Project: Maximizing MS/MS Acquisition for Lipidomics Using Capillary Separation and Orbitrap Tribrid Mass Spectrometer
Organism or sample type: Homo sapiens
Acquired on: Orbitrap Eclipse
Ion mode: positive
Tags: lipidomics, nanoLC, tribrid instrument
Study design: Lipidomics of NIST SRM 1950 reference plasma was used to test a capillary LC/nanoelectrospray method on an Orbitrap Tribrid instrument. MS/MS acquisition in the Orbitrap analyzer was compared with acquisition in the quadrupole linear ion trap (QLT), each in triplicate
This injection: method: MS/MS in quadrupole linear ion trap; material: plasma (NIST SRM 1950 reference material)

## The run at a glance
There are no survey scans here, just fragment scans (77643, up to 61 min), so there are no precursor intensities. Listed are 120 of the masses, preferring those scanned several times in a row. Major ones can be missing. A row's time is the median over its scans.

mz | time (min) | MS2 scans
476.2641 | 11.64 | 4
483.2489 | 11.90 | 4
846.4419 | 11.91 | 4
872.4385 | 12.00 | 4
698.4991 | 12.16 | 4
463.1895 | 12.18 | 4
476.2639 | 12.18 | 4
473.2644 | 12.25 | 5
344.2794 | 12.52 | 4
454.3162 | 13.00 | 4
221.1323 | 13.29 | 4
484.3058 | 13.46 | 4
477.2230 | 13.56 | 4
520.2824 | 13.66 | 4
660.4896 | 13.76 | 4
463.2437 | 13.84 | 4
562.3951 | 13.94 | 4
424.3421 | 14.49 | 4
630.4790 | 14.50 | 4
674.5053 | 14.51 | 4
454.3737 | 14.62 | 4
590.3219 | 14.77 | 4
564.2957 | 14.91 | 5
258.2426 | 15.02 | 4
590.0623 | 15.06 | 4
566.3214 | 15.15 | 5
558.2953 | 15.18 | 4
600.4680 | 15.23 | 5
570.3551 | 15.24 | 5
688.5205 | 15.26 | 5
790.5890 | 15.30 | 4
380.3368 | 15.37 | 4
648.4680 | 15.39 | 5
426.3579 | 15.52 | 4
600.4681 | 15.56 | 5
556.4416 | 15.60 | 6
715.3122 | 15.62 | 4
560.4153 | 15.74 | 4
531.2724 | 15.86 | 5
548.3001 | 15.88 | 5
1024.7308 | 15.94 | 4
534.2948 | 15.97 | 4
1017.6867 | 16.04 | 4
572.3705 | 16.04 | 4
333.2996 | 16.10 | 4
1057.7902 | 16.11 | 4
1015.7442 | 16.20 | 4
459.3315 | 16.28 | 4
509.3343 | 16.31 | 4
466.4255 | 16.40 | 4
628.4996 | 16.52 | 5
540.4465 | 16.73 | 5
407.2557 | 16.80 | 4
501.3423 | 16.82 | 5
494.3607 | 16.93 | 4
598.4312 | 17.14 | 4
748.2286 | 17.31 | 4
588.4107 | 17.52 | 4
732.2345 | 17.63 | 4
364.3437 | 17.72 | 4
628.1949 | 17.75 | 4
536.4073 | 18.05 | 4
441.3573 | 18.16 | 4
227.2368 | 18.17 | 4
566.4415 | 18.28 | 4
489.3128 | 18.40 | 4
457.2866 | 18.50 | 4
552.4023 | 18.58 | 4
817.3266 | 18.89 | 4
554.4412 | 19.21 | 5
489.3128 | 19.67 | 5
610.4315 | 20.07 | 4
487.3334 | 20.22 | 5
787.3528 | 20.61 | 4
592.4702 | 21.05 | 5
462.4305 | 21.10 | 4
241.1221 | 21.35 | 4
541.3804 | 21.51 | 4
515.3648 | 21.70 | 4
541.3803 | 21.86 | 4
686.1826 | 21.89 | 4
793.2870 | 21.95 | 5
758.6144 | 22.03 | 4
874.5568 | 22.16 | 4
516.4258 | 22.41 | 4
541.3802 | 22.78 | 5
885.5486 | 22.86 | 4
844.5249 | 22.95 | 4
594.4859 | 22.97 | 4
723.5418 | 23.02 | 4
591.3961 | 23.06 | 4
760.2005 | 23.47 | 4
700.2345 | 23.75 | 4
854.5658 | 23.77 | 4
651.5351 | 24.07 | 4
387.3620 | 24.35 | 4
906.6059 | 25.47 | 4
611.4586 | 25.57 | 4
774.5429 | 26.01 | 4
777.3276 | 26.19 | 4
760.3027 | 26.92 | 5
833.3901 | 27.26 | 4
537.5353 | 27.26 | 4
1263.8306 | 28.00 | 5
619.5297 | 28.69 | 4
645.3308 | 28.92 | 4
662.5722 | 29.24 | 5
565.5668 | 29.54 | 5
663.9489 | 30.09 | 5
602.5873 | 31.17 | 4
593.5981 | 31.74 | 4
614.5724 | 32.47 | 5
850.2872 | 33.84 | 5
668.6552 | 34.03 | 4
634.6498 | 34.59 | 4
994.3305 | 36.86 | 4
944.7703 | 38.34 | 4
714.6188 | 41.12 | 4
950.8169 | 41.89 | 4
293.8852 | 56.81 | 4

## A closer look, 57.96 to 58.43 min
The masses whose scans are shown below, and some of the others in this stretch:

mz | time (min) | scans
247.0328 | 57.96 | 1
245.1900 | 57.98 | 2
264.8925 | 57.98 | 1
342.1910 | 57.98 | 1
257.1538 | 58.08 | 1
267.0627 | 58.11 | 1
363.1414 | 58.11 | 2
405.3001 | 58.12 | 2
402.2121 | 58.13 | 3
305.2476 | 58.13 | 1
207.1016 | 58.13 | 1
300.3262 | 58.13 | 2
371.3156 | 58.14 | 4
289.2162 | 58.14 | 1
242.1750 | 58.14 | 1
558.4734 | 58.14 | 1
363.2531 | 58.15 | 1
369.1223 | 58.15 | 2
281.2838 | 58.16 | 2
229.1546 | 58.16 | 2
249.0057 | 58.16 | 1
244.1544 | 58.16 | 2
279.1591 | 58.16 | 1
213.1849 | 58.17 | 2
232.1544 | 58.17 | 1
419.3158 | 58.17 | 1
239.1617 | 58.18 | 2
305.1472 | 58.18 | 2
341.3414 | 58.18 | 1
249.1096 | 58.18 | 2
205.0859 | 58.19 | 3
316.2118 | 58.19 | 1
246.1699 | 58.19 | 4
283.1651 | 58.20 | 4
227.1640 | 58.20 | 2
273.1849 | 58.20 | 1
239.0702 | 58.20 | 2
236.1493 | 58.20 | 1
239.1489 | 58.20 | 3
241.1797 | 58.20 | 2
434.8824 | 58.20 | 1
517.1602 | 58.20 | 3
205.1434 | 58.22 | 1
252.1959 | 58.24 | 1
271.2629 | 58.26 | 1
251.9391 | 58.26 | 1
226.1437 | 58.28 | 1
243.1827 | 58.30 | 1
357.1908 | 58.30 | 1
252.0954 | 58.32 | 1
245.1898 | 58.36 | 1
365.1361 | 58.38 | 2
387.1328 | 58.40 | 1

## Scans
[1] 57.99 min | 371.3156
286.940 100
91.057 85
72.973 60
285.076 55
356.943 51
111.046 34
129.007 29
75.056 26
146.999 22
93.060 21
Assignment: Tentative composition C22H43O4+. This ion alone may not settle the call. Some main peaks are unassigned, so the spectrum may be mixed.

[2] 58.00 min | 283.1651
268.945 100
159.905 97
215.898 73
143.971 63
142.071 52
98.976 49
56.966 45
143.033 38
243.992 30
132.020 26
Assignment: Tentative composition C14H23N2O4+. A better scan would help confirm this. Some main peaks are unassigned, so the spectrum may be mixed.

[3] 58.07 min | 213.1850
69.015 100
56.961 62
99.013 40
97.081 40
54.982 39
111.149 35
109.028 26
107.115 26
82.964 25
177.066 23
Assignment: Tentative composition C13H25O2+. Some main peaks are unassigned, so the spectrum may be mixed.

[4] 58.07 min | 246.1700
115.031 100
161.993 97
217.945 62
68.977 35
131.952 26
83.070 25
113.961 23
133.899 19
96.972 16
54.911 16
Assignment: Tentative composition C12H24NO4+. Some main peaks are unassigned, so the spectrum may be mixed.

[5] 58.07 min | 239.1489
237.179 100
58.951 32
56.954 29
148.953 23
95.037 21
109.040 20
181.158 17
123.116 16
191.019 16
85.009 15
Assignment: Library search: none. No formula scored well.

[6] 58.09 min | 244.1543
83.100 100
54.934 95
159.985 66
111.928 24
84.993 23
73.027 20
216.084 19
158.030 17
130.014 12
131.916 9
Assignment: Tentative composition C12H22NO4+. A better scan would help confirm this. Some main peaks are unassigned, so the spectrum may be mixed.

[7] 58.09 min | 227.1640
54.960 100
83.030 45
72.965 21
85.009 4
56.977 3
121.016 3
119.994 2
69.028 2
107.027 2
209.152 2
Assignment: Composition C13H23O3+; not identified further. A better scan would help confirm this. Some main peaks are unassigned, so the spectrum may be mixed.

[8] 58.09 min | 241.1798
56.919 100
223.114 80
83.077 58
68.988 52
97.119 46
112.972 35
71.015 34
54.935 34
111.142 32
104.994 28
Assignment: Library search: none. No formula scored well.

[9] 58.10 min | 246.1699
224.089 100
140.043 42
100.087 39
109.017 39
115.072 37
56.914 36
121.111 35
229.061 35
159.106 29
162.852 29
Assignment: Tentative composition C12H24NO4+. Some main peaks are unassigned, so the spectrum may be mixed.

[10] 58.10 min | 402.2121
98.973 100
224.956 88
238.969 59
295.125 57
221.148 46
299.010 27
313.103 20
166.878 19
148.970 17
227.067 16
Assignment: Tentative composition C19H32NO8+. A better scan would help confirm this. Some main peaks are unassigned, so the spectrum may be mixed.

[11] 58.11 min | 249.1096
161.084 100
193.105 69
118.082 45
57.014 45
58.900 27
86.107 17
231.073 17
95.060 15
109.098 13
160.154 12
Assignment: Tentative composition C12H18NaO4+. This ion alone may not settle the call. Some main peaks are unassigned, so the spectrum may be mixed.

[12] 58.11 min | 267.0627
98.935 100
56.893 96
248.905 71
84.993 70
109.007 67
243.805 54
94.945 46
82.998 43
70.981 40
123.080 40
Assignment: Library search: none. No formula scored well.

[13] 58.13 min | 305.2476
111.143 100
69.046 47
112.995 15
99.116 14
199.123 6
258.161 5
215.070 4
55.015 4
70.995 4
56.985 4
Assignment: Tentative composition C20H33O2+. Some main peaks are unassigned, so the spectrum may be mixed.

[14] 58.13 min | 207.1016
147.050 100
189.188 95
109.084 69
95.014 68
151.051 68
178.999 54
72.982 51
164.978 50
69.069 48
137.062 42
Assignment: Tentative composition C12H15O3+. Some main peaks are unassigned, so the spectrum may be mixed.

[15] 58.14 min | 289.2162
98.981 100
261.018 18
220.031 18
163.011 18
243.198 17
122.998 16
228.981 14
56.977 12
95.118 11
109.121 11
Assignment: Tentative composition C19H29O2+. Some main peaks are unassigned, so the spectrum may be mixed.

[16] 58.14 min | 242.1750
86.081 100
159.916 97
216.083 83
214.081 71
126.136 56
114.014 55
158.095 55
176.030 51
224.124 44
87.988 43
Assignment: Tentative composition C13H24NO3+. Some main peaks are unassigned, so the spectrum may be mixed.

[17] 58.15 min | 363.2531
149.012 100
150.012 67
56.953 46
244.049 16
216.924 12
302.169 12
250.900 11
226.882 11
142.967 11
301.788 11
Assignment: Composition C22H35O4+; not identified further. A better scan would help confirm this. Some main peaks are unassigned, so the spectrum may be mixed.

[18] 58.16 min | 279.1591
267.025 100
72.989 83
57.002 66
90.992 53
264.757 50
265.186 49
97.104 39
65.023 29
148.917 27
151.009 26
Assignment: Tentative composition C16H23O4+. Some main peaks are unassigned, so the spectrum may be mixed.

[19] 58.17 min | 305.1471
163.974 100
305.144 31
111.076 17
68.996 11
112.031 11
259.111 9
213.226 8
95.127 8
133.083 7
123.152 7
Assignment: Tentative composition C14H22N2NaO4+. This ion alone may not settle the call. Some main peaks are unassigned, so the spectrum may be mixed.

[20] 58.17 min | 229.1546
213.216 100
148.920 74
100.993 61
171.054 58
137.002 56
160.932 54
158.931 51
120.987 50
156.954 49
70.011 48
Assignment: Tentative composition C11H21N2O3+. A better scan would help confirm this. Some main peaks are unassigned, so the spectrum may be mixed.

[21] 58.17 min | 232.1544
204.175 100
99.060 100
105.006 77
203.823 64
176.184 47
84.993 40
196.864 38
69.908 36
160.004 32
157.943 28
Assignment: Tentative composition C11H22NO4+.

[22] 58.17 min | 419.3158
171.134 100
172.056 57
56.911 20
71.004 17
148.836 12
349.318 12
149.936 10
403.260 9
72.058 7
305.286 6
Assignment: Tentative composition C26H43O4+. Some main peaks are unassigned, so the spectrum may be mixed.

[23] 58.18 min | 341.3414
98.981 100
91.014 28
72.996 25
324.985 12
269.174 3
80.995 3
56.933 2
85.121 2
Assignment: Tentative composition C22H45O2+. Some main peaks are unassigned, so the spectrum may be mixed.

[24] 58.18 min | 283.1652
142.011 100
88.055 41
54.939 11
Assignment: Tentative composition C14H23N2O4+. A better scan would help confirm this. Some main peaks are unassigned, so the spectrum may be mixed.

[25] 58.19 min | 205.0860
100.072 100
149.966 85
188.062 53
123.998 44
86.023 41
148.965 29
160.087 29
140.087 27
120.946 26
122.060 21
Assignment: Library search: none. No formula scored well.

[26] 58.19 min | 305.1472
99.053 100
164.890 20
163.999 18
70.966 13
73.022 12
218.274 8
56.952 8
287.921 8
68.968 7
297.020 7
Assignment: Tentative composition C14H22N2NaO4+. This ion alone may not settle the call.
Peak formulas, by exact mass: 99.053 C2H8N2NaO+

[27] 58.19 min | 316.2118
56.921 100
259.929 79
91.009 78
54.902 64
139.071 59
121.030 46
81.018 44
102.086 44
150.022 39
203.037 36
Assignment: Tentative composition C16H30NO5+. A better scan would help confirm this. Some main peaks are unassigned, so the spectrum may be mixed.

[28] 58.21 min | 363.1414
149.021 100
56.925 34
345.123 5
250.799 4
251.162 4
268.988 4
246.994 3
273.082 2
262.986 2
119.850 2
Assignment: Tentative composition C17H24NaO7+.
Peak formulas, by exact mass: 149.021 C6H6NaO3+

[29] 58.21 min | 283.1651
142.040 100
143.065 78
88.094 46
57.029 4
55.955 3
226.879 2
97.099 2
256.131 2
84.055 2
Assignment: Tentative composition C14H23N2O4+. A better scan would help confirm this. Some main peaks are unassigned, so the spectrum may be mixed.

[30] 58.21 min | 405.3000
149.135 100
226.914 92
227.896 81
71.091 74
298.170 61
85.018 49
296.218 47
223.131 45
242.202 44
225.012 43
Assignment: Tentative composition C25H41O4+. Some main peaks are unassigned, so the spectrum may be mixed.

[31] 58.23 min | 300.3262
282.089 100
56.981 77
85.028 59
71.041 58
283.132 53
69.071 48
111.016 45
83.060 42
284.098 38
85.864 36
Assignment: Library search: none. No formula scored well.

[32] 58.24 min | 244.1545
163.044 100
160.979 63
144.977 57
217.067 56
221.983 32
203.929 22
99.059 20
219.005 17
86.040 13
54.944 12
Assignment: Tentative composition C12H22NO4+. Some main peaks are unassigned, so the spectrum may be mixed.

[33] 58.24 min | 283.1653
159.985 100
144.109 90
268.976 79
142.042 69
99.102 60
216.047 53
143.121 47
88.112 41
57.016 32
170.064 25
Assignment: Tentative composition C14H23N2O4+. A better scan would help confirm this. Some main peaks are unassigned, so the spectrum may be mixed.

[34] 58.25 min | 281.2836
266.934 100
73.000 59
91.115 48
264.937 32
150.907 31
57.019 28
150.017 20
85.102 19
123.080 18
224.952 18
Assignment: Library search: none. No formula scored well.

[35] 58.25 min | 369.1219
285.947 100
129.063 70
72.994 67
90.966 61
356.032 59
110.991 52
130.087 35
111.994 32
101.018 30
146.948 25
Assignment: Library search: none. No formula scored well.

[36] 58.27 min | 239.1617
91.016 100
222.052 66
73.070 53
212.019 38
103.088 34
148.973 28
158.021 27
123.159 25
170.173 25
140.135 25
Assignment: Tentative composition C12H24NaO3+. Some main peaks are unassigned, so the spectrum may be mixed.

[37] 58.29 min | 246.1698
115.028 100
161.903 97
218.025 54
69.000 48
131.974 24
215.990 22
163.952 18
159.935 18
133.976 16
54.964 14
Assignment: Tentative composition C12H24NO4+. Some main peaks are unassigned, so the spectrum may be mixed.

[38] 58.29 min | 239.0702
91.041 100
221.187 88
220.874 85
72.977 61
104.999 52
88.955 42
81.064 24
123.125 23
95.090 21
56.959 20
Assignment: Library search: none. No formula scored well.

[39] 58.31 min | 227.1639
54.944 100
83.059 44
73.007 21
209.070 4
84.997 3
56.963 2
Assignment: Composition C13H23O3+; not identified further. A better scan would help confirm this. Some main peaks are unassigned, so the spectrum may be mixed.

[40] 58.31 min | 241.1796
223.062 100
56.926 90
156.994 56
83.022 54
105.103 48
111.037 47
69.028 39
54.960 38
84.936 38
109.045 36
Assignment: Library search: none. No formula scored well.

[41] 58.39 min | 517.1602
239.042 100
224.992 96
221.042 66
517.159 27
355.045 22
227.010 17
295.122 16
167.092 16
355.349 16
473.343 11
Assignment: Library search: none. Candidate ion formulas, none certain: C20H29N4O10S+, score 0.10.

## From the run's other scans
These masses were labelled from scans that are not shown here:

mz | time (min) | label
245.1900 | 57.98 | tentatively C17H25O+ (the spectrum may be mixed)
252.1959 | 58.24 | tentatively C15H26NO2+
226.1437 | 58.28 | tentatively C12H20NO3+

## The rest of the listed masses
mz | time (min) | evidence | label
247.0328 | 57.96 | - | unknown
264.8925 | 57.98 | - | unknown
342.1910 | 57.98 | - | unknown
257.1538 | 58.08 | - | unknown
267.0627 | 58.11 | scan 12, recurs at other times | unknown (perhaps background, or a peak's tail)
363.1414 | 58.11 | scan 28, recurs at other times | tentatively C17H24NaO7+ (perhaps background, or a peak's tail)
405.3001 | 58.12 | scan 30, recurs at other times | tentatively C25H41O4+ (the spectrum may be mixed) (perhaps background, or a peak's tail)
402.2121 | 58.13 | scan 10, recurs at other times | tentatively C19H32NO8+ (the spectrum may be mixed) (perhaps background, or a peak's tail)
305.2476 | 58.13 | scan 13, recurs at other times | tentatively C20H33O2+ (the spectrum may be mixed) (perhaps background, or a peak's tail)
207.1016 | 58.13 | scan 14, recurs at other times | tentatively C12H15O3+ (the spectrum may be mixed) (perhaps background, or a peak's tail)
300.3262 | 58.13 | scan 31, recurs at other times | unknown (perhaps background, or a peak's tail)
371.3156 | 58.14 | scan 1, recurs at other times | tentatively C22H43O4+ (the spectrum may be mixed) (perhaps background, or a peak's tail)
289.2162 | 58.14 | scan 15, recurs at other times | tentatively C19H29O2+ (the spectrum may be mixed) (perhaps background, or a peak's tail)
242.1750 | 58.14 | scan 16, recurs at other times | tentatively C13H24NO3+ (the spectrum may be mixed) (perhaps background, or a peak's tail)
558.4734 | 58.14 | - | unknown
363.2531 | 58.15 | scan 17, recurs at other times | probably C22H35O4+ (the spectrum may be mixed) (perhaps background, or a peak's tail)
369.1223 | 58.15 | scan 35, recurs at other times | unknown (perhaps background, or a peak's tail)
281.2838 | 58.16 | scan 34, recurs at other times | unknown (perhaps background, or a peak's tail)
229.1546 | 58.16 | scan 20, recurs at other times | tentatively C11H21N2O3+ (the spectrum may be mixed) (perhaps background, or a peak's tail)
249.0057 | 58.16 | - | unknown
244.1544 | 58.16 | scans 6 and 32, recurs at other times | tentatively C12H22NO4+ (the spectrum may be mixed) (perhaps background, or a peak's tail)
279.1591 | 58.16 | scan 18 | tentatively C16H23O4+ (the spectrum may be mixed)
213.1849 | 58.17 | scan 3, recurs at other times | tentatively C13H25O2+ (the spectrum may be mixed) (perhaps background, or a peak's tail)
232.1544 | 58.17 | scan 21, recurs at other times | tentatively C11H22NO4+ (perhaps background, or a peak's tail)
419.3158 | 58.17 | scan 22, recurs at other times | tentatively C26H43O4+ (the spectrum may be mixed) (perhaps background, or a peak's tail)
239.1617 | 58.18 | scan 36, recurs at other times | tentatively C12H24NaO3+ (the spectrum may be mixed) (perhaps background, or a peak's tail)
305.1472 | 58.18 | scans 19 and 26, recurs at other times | tentatively C14H22N2NaO4+ (the spectrum may be mixed) (perhaps background, or a peak's tail)
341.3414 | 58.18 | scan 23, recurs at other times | tentatively C22H45O2+ (the spectrum may be mixed) (perhaps background, or a peak's tail)
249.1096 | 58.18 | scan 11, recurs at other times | tentatively C12H18NaO4+ (the spectrum may be mixed) (perhaps background, or a peak's tail)
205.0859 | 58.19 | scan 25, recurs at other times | unknown (perhaps background, or a peak's tail)
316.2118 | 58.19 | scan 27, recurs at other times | tentatively C16H30NO5+ (the spectrum may be mixed) (perhaps background, or a peak's tail)
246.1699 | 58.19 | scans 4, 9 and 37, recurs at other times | tentatively C12H24NO4+ (the spectrum may be mixed) (perhaps background, or a peak's tail)
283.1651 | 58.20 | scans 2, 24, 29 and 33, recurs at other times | tentatively C14H23N2O4+ (the spectrum may be mixed) (perhaps background, or a peak's tail)
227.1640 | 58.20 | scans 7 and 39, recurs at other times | probably C13H23O3+ (the spectrum may be mixed) (perhaps background, or a peak's tail)
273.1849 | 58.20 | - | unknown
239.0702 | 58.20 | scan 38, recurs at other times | unknown (perhaps background, or a peak's tail)
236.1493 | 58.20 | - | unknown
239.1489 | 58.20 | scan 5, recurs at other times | unknown (perhaps background, or a peak's tail)
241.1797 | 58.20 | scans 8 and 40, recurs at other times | unknown (perhaps background, or a peak's tail)
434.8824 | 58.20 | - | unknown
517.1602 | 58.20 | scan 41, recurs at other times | unknown (perhaps background, or a peak's tail)
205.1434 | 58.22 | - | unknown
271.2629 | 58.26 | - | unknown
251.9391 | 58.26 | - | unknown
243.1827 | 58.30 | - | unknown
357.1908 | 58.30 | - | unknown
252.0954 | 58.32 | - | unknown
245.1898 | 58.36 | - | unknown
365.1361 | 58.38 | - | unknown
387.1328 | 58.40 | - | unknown